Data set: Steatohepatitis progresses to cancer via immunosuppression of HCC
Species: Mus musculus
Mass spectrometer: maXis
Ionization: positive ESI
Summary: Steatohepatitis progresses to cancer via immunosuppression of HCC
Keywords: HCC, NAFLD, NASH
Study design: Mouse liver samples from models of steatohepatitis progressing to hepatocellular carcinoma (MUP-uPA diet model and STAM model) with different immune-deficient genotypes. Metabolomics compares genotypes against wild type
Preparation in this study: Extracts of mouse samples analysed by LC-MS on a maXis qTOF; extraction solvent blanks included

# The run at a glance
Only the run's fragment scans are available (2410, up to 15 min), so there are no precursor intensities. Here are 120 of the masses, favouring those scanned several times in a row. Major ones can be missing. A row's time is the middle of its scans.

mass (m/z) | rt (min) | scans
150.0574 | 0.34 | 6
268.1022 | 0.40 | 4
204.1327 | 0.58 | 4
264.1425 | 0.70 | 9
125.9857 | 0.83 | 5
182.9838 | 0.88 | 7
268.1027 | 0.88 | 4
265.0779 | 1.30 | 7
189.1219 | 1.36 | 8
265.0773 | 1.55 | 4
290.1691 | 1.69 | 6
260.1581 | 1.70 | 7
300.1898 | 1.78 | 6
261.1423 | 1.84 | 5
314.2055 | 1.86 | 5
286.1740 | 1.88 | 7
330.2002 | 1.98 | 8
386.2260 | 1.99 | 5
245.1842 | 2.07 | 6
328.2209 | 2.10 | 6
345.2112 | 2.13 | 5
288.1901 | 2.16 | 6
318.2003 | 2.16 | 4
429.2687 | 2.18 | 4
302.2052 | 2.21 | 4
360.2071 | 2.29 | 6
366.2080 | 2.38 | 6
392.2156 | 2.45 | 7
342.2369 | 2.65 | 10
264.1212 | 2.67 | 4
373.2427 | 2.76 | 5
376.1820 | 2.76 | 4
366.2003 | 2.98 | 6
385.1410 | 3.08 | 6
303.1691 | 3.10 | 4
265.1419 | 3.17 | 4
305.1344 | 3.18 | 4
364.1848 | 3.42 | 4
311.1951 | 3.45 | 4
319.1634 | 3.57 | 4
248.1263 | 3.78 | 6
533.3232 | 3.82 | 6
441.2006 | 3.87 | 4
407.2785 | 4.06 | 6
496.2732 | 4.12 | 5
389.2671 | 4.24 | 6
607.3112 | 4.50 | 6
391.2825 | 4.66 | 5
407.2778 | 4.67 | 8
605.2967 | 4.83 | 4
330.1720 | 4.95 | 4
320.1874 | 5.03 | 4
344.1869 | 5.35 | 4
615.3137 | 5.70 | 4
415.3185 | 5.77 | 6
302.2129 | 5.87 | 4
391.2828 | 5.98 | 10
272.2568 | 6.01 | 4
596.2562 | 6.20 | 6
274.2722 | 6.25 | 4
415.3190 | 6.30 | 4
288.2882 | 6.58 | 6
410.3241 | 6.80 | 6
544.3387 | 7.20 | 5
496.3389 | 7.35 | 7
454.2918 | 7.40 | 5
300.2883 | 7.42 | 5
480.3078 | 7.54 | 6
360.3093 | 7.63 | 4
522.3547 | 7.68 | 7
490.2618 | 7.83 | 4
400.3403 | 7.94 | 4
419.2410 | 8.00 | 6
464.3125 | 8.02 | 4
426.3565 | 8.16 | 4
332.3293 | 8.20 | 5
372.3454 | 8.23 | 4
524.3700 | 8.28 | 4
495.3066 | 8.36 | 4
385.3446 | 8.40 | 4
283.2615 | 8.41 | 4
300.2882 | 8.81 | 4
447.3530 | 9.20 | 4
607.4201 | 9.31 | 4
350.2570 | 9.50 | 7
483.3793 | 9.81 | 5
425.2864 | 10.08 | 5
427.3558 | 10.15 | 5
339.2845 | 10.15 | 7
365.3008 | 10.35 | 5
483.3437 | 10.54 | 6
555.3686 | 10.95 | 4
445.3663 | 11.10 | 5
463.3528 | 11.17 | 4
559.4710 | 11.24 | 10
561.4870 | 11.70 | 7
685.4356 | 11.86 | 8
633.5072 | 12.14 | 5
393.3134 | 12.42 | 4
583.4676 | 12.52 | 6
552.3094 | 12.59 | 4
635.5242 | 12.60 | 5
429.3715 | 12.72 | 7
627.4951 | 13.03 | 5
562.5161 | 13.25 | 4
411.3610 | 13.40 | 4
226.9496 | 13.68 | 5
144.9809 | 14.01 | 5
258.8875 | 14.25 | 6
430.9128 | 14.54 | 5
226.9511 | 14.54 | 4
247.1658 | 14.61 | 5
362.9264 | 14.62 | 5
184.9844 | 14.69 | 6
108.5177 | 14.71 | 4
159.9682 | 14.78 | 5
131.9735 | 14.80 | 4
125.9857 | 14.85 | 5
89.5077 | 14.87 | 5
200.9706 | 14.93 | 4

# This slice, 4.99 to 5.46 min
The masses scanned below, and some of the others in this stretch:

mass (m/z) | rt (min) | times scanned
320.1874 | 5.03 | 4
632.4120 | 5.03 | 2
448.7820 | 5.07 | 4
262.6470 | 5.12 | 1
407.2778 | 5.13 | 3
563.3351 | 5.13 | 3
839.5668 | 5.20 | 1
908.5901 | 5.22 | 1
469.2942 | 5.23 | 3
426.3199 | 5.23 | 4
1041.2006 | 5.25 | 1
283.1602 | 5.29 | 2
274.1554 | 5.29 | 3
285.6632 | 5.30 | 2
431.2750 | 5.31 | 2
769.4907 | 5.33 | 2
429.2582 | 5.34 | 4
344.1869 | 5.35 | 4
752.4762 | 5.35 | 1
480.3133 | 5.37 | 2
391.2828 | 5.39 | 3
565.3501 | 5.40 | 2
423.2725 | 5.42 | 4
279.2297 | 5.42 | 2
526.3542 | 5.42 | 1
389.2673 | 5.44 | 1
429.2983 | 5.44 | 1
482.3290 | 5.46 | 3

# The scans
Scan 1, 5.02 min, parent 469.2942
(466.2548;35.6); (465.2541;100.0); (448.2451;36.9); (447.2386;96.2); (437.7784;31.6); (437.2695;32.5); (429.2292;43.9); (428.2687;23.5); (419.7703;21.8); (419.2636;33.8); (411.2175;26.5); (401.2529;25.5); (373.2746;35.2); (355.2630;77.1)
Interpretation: No confident formula. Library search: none.

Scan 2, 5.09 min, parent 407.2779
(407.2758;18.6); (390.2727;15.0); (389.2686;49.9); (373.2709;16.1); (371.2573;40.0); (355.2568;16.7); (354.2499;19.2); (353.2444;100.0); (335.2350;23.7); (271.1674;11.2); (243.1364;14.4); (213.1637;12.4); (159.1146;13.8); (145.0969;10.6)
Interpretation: Formula C24H38O5, ion [M+H]+. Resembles 3-alpha-7-beta-12-keto (CC(CCC(=O)O)C1CCC2C3C(O)CC4CC(O)CCC4(C)C3CC(=O)C12C) but not peak for peak; possibly an isomer. Class: Steroids and steroid derivatives.
Peak assignments:
  159.1146 C12H15+
  213.1637 C16H21+
  335.2350 C24H31O+
  353.2444 C24H33O2+
  371.2573 C24H35O3+
  389.2686 C24H37O4+
  407.2758 precursor

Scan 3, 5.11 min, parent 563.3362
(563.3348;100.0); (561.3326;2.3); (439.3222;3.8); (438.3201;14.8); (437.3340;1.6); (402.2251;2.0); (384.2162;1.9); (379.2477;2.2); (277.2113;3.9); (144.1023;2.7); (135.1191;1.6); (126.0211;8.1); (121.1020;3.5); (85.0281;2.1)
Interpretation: Tentative composition C27H51N2O8S+. (p = 0.72).
Peak assignments:
  85.0281 C4H5O2+
  121.1020 C9H13+
  126.0211 C2H8NO3S+
  144.1023 C7H14NO2+
  277.2113 C13H29N2O4+
  384.2162 C20H34NO4S+
  402.2251 C20H36NO5S+
Chance of each structure for C27H50N2O8S [M+H]+:
  C[N+](C)(C)CC(CC(=O)[O-])OC(=O)CCCCCCCC=CCCCCCCCC(=O)NCCS(=O)(=O)O (in silico) (18%)
  other (82%)

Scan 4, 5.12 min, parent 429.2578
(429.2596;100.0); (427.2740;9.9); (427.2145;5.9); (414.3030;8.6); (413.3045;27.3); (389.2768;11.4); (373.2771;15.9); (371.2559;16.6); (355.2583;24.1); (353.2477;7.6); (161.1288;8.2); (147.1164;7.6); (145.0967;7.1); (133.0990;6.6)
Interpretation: C24H38NaO5+; most likely C24H38O5 as [M+Na]+. No structure assigned. Another ion of the same compound would help confirm this. (p = 0.76).
Peak assignments:
  147.1164 C11H15+
  353.2477 C24H33O2+
  355.2583 C22H36NaO2+
  429.2596 precursor

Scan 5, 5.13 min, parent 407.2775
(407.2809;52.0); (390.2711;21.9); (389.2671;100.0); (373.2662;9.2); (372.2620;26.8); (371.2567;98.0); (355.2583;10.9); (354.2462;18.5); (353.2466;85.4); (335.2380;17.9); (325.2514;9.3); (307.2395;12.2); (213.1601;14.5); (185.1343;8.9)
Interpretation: [M+H]+ of C24H38O5; best candidate, uncertain: 3-alpha-7-beta-12-keto, CC(CCC(=O)O)C1CCC2C3C(O)CC4CC(O)CCC4(C)C3CC(=O)C12C. (p = 0.56). Class: Steroids and steroid derivatives.
Peak assignments:
  307.2395 C23H31+
  325.2514 C23H33O+
  335.2380 C24H31O+
  353.2466 C24H33O2+
  371.2567 C24H35O3+
  389.2671 C24H37O4+
  407.2809 precursor
Chance of each structure for C24H38O5 [M+H]+:
  3-alpha-7-beta-12-keto, CC(CCC(=O)O)C1CCC2C3C(O)CC4CC(O)CCC4(C)C3CC(=O)C12C (56%)
  3alpha,12beta-Dihydroxy-11-oxo-5beta-cholan-24-oic Acid, CC(CCC(=O)O)C1CCC2C3CCC4CC(O)CCC4(C)C3C(=O)C(O)C12C (5%)
  CC(CCC(=O)O)C1CC(=O)C2C3CCC4CC(O)CCC4(C)C3CC(O)C12C (4%)
  other (35%)

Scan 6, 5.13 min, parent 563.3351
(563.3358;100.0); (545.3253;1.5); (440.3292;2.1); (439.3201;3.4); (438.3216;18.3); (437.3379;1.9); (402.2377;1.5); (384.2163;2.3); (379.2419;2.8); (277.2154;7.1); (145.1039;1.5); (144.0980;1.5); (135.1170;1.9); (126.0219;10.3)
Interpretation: Tentative composition C27H51N2O8S+. This scan alone may not settle the call. (p = 0.72).
Peak assignments:
  126.0219 C2H8NO3S+
  135.1170 C10H15+
  145.1039 C8H17S+
  384.2163 C20H34NO4S+
  545.3253 C27H49N2O7S+
  563.3358 precursor
Chance of each structure for C27H50N2O8S [M+H]+:
  C[N+](C)(C)CC(CC(=O)[O-])OC(=O)CCCCCCCC=CCCCCCCCC(=O)NCCS(=O)(=O)O (in silico) (14%)
  other (86%)

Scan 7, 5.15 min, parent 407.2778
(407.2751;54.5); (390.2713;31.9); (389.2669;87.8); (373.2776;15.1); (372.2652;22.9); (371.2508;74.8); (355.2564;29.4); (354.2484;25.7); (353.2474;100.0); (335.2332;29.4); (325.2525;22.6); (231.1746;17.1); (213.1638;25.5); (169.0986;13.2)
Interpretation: [M+H]+ of C24H38O5; best candidate, uncertain: 3-alpha-7-beta-12-keto, CC(CCC(=O)O)C1CCC2C3C(O)CC4CC(O)CCC4(C)C3CC(=O)C12C. (p = 0.54). Class: Steroids and steroid derivatives.
Peak assignments:
  169.0986 C13H13+
  213.1638 C16H21+
  231.1746 C16H23O+
  325.2525 C23H33O+
  335.2332 C24H31O+
  353.2474 C24H33O2+
  389.2669 C24H37O4+
  407.2751 precursor
Chance of each structure for C24H38O5 [M+H]+:
  3-alpha-7-beta-12-keto, CC(CCC(=O)O)C1CCC2C3C(O)CC4CC(O)CCC4(C)C3CC(=O)C12C (54%)
  3alpha,12beta-Dihydroxy-11-oxo-5beta-cholan-24-oic Acid, CC(CCC(=O)O)C1CCC2C3CCC4CC(O)CCC4(C)C3C(=O)C(O)C12C (5%)
  CC(CCC(=O)O)C1CC(=O)C2C3CCC4CC(O)CCC4(C)C3CC(O)C12C (4%)
  other (37%)

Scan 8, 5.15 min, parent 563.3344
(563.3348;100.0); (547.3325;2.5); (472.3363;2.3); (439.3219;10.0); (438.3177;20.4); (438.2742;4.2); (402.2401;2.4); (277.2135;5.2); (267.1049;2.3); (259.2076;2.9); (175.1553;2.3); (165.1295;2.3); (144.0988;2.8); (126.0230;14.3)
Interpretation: Tentative composition C27H51N2O8S+. This scan alone may not settle the call. (p = 0.70).
Peak assignments:
  259.2076 C15H31OS+
  563.3348 precursor
Chance of each structure for C27H50N2O8S [M+H]+:
  C[N+](C)(C)CC(CC(=O)[O-])OC(=O)CCCCCCCC=CCCCCCCCC(=O)NCCS(=O)(=O)O (in silico) (11%)
  other (89%)

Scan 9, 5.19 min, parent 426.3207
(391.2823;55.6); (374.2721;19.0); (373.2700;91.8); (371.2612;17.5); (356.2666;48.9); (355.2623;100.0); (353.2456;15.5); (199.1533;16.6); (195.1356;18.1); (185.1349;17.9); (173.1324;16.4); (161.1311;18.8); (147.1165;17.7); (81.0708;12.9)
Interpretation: Ion formula C24H44NO5+; adduct and structure open. (p = 0.98). Class: Steroids and steroid derivatives.
Peak assignments:
  81.0708 C6H9+
  147.1165 C11H15+
  161.1311 C12H17+
  173.1324 C13H17+
  195.1356 C12H19O2+
  355.2623 C24H35O2+
  373.2700 C24H37O3+
  391.2823 C24H39O4+
Chance of each structure for C24H40O5 [M+NH4]+:
  cholic acid, CC(CCC(=O)O)C1CCC2C3C(O)CC4CC(O)CCC4(C)C3CC(O)C12C (10%)
  1,3,12-Trihydroxycholan-24-oic acid, CC(CCC(=O)O)C1CCC2C3CCC4CC(O)CC(O)C4(C)C3CC(O)C12C (7%)
  1beta,3alpha,7alpha-Trihydroxy-5beta-cholan-24-oic Acid, CC(CCC(=O)O)C1CCC2C3C(O)CC4CC(O)CC(O)C4(C)C3CCC12C (4%)
  other (79%)

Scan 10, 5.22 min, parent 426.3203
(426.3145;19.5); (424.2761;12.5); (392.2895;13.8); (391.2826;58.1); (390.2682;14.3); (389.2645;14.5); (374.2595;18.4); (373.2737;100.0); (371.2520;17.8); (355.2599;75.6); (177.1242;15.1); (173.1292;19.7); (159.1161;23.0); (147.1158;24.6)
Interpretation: Ion formula C24H44NO5+; adduct and structure open. (p = 0.90). Class: Steroids and steroid derivatives.
Peak assignments:
  147.1158 C11H15+
  159.1161 C12H15+
  355.2599 C24H35O2+
  373.2737 C24H37O3+
  391.2826 C24H39O4+
  426.3145 precursor
Chance of each structure for C24H40O5 [M+NH4]+:
  cholic acid, CC(CCC(=O)O)C1CCC2C3C(O)CC4CC(O)CCC4(C)C3CC(O)C12C (21%)
  Muricholic acid, CC(CCC(=O)O)C1CCC2C3C(O)C(O)C4CC(O)CCC4(C)C3CCC12C (7%)
  other (72%)

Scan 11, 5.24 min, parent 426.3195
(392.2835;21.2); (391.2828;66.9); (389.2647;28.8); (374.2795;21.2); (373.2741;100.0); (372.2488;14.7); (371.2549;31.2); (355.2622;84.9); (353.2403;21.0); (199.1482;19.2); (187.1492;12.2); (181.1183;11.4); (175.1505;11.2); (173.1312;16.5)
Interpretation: Tentative composition C24H44NO5+. (p = 0.86). Class: Steroids and steroid derivatives.
Peak assignments:
  173.1312 C13H17+
  199.1482 C15H19+
  355.2622 C24H35O2+
  373.2741 C24H37O3+
  391.2828 C24H39O4+
Chance of each structure for C24H40O5 [M+NH4]+:
  cholic acid, CC(CCC(=O)O)C1CCC2C3C(O)CC4CC(O)CCC4(C)C3CC(O)C12C (16%)
  1,3,12-Trihydroxycholan-24-oic acid, CC(CCC(=O)O)C1CCC2C3CCC4CC(O)CC(O)C4(C)C3CC(O)C12C (3%)
  other (81%)

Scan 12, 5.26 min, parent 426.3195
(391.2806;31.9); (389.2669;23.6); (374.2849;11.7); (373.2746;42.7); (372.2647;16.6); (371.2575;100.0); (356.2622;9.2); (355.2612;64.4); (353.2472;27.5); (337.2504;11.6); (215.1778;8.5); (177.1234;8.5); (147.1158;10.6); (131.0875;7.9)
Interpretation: Tentative composition C24H44NO5+. (p = 0.68). Class: Steroids and steroid derivatives.
Peak assignments:
  147.1158 C11H15+
  215.1778 C16H23+
  337.2504 C24H33O+
  355.2612 C24H35O2+
  373.2746 C24H37O3+
  374.2849 C20H40NO5+
  391.2806 C24H39O4+

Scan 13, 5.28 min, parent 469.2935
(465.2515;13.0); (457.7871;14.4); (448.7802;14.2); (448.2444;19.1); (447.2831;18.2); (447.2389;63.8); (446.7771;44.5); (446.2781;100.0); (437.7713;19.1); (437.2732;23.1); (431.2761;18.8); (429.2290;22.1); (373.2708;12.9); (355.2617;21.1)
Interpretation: Tentative composition C29H41O5+. Another ion of the same compound would help confirm this. Some main peaks are unassigned, so the spectrum may be mixed.

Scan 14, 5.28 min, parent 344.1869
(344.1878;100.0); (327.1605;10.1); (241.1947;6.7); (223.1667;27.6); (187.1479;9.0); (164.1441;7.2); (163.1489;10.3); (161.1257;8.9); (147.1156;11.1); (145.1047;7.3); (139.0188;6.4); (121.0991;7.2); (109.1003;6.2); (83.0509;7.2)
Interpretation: C17H30NO4S+; most likely C17H29NO4S as [M+H]+. No structure assigned. This scan alone may not settle the call. (p = 0.73).
Peak assignments:
  109.1003 C8H13+
  121.0991 C9H13+
  139.0188 C7H7OS+
  145.1047 C8H17S+
  147.1156 C11H15+
  164.1441 C11H18N+
  187.1479 C14H19+
  223.1667 C14H23O2+
  241.1947 C15H29S+
  327.1605 C17H27O4S+
  344.1878 precursor

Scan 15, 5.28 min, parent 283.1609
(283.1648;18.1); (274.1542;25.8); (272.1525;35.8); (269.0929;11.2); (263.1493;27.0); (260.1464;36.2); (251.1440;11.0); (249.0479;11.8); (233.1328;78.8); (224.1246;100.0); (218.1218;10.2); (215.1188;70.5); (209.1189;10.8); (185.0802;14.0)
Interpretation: Tentative composition C12H24N2NaO4+. This scan alone may not settle the call. Some main peaks are unassigned, so the spectrum may be mixed.

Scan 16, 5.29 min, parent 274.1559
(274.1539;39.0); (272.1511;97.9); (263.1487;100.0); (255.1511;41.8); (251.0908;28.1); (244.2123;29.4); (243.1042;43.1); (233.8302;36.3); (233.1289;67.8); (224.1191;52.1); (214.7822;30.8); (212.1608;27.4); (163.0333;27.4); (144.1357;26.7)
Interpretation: No confident formula. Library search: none.

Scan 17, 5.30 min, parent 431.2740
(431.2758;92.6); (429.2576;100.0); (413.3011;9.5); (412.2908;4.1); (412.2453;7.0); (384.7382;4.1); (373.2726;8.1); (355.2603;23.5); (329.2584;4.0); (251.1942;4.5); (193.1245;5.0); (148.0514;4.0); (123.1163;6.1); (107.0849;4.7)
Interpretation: Tentative composition C24H40NaO5+.

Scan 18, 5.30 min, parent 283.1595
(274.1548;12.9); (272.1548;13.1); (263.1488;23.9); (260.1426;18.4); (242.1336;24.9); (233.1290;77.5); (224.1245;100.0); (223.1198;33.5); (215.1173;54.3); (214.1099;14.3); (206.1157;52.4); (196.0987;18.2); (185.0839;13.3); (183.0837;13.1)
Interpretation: Tentative composition C12H24N2NaO4+. This scan alone may not settle the call.

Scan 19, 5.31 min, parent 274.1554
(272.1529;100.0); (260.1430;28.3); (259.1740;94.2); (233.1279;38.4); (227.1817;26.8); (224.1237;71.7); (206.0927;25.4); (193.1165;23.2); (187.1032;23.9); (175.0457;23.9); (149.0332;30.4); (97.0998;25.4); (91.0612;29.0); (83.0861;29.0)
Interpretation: Neutral losses: C5H8 to 206.0927. Fragments with one fitting formula: 97.0998 C7H13+, 83.0861 C6H11+. No confident formula. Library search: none.

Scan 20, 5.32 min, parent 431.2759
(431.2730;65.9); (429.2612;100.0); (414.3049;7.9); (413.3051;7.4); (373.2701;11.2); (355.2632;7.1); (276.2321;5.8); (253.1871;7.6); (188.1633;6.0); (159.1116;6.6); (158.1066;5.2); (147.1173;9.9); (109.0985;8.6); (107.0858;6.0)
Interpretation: Tentative composition C24H40NaO5+.

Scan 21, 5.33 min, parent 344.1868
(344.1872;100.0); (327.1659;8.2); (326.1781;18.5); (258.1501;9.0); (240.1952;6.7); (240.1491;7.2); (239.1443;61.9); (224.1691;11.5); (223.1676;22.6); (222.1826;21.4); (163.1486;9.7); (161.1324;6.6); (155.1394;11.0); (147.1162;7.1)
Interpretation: C17H30NO4S+; most likely C17H29NO4S as [M+H]+. No structure assigned. (p = 0.78).
Peak assignments:
  147.1162 C11H15+
  161.1324 C12H17+
  163.1486 C12H19+
  222.1826 C14H24NO+
  223.1676 C14H23O2+
  239.1443 C14H23OS+
  240.1952 C14H26NO2+
  326.1781 C17H28NO3S+
  344.1872 precursor

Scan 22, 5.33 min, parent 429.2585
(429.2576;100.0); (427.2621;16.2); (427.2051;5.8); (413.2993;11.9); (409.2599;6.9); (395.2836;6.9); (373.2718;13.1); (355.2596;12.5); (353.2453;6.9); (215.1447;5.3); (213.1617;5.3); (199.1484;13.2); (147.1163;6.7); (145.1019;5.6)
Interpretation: Ion formula C24H38NaO5+; adduct and structure open. Another ion of the same compound would help confirm this.

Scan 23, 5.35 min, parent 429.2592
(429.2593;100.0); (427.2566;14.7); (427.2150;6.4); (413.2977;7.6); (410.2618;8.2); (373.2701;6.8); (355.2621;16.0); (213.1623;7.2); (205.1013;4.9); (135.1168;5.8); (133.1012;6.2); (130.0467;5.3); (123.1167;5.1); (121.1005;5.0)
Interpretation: Tentative composition C24H38NaO5+. This scan alone may not settle the call.

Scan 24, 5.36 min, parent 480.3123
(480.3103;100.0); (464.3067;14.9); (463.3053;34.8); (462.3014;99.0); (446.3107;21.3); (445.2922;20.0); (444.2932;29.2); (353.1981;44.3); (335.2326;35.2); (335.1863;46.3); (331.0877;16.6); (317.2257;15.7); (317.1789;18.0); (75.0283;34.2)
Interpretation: [M+H]+ of C27H45NO4S; a weak lead is CSCCNC(=O)CCC(C)C1CCC2C3C(=O)CC4CC(O)CCC4(C)C3CC(O)C12C or something close to it. (p = 0.51). Class: Steroids and steroid derivatives.
Peak assignments:
  335.2326 C24H31O+
  444.2932 C27H42NO2S+
  462.3014 C27H44NO3S+
  480.3103 precursor
Chance of each structure for C27H45NO4S [M+H]+:
  CSCCNC(=O)CCC(C)C1CCC2C3C(=O)CC4CC(O)CCC4(C)C3CC(O)C12C (42%)
  other (58%)

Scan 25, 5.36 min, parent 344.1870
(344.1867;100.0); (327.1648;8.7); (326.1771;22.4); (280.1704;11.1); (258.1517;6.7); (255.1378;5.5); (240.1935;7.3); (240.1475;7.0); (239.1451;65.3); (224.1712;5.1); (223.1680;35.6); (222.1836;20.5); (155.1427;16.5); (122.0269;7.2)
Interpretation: C17H30NO4S+; most likely C17H29NO4S as [M+H]+. No structure assigned. (p = 0.81).
Peak assignments:
  122.0269 C3H8NO2S+
  155.1427 C10H19O+
  222.1836 C14H24NO+
  223.1680 C14H23O2+
  239.1451 C14H23OS+
  240.1935 C14H26NO2+
  255.1378 C14H23O2S+
  258.1517 C13H24NO2S+
  280.1704 C16H26NOS+
  326.1771 C17H28NO3S+
  344.1867 precursor

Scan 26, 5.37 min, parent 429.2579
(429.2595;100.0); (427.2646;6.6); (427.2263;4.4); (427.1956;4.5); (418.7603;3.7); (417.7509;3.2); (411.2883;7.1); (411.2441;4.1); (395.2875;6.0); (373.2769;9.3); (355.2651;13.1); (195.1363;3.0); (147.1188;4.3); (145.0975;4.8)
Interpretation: Tentative composition C24H38NaO5+. Another ion of the same compound would help confirm this.

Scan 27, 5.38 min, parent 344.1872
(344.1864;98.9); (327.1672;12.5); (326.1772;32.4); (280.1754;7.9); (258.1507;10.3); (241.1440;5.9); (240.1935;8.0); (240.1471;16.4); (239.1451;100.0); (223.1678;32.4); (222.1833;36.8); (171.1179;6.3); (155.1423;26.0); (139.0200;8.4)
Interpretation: C17H30NO4S+; most likely C17H29NO4S as [M+H]+. No structure assigned. (p = 0.80).
Peak assignments:
  139.0200 C7H7OS+
  155.1423 C10H19O+
  171.1179 C10H19S+
  222.1833 C14H24NO+
  223.1678 C14H23O2+
  239.1451 C14H23OS+
  240.1935 C14H26NO2+
  258.1507 C13H24NO2S+
  326.1772 C17H28NO3S+
  344.1864 precursor

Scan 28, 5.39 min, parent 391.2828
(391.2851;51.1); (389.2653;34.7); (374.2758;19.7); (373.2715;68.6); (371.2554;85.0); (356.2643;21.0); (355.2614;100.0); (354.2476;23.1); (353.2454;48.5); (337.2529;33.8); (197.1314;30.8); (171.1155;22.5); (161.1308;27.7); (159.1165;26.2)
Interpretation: Ion formula C24H39O4+; adduct and structure open. (p = 1.00). Class: Steroids and steroid derivatives.
Peak assignments:
  159.1165 C12H15+
  161.1308 C12H17+
  171.1155 C13H15+
  197.1314 C15H17+
  337.2529 C24H33O+
  355.2614 C24H35O2+
  373.2715 C24H37O3+
  391.2851 precursor

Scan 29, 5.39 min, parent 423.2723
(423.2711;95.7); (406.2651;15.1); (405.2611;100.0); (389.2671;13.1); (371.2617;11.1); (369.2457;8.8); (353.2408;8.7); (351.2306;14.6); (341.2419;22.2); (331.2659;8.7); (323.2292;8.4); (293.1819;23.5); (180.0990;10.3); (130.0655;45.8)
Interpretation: Tentative composition C24H39O6+. (p = 0.59).
Peak assignments:
  341.2419 C23H33O2+
  351.2306 C24H31O2+
  405.2611 C24H37O5+
  423.2711 precursor

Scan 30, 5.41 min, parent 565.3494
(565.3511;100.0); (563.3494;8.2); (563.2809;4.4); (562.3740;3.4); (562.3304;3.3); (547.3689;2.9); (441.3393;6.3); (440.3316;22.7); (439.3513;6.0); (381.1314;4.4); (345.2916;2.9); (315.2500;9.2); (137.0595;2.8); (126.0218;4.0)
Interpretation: C27H53N2O8S+; most likely C27H52N2O8S as [M+H]+. No structure assigned. This scan alone may not settle the call. (p = 0.74).
Peak assignments:
  126.0218 C2H8NO3S+
  137.0595 C8H9O2+
  315.2500 C18H35O4+
  345.2916 C19H41N2OS+
  381.1314 C14H25N2O8S+
  439.3513 C25H47N2O4+
  440.3316 C25H46NO5+
  441.3393 C26H49O3S+
Chance of each structure for C27H52N2O8S [M+H]+:
  C[N+](C)(C)CC(CC(=O)[O-])OC(=O)CCCCCCCCCCCCCCCCC(=O)NCCS(=O)(=O)O (in silico) (16%)
  other (84%)

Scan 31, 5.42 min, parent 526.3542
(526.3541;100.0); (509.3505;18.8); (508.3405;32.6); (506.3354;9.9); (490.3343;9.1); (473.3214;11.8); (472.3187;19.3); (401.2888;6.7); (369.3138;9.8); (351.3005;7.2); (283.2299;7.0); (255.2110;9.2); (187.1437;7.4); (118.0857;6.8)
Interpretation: Tentative composition C32H48NO5+. Another ion of the same compound would help confirm this. (p = 0.60).
Peak assignments:
  118.0857 C5H12NO2+
  255.2110 C19H27+
  351.3005 C26H39+
  369.3138 C26H41O+
  472.3187 C32H42NO2+
  473.3214 C29H45O5+
  508.3405 C32H46NO4+
  526.3541 precursor

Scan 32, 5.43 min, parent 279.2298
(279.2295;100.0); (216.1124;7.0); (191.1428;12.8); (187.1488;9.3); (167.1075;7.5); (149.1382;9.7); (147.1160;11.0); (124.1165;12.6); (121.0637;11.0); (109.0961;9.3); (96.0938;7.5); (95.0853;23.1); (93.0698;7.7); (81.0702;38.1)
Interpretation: Tentative composition C18H31O2+. (p = 0.68).
Peak assignments:
  81.0702 C6H9+
  93.0698 C7H9+
  95.0853 C7H11+
  121.0637 C8H9O+
  147.1160 C11H15+
  191.1428 C13H19O+
  279.2295 precursor

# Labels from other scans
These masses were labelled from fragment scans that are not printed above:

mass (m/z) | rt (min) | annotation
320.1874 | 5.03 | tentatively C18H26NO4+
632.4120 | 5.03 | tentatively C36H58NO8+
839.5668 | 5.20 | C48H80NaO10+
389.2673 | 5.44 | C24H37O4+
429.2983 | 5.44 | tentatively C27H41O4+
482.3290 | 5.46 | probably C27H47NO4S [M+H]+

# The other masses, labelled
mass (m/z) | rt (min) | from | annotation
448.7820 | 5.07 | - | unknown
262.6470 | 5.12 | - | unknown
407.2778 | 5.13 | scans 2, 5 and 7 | tentatively 3-alpha-7-beta-12-keto or an isomer, C24H38O5 [M+H]+
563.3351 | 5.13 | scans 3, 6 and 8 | tentatively C27H51N2O8S+
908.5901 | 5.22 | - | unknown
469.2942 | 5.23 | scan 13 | tentatively C29H41O5+ (the spectrum may be mixed)
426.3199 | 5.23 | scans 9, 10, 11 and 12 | C24H44NO5+
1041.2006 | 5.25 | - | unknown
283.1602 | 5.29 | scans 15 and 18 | tentatively C12H24N2NaO4+ (the spectrum may be mixed)
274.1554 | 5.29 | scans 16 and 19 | unknown
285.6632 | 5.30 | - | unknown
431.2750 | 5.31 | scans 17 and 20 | tentatively C24H40NaO5+
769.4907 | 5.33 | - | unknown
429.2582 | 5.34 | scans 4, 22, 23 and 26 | probably C24H38O5 [M+Na]+
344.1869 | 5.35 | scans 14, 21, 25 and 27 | probably C17H29NO4S [M+H]+
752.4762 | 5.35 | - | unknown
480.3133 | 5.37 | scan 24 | tentatively CSCCNC(=O)CCC(C)C1CCC2C3C(=O)CC4CC(O)CCC4(C)C3CC(O)C12C or an isomer, C27H45NO4S [M+H]+
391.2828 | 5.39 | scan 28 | C24H39O4+
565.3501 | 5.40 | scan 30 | probably C27H52N2O8S [M+H]+
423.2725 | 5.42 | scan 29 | tentatively C24H39O6+
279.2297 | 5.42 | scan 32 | tentatively C18H31O2+
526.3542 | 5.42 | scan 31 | tentatively C32H48NO5+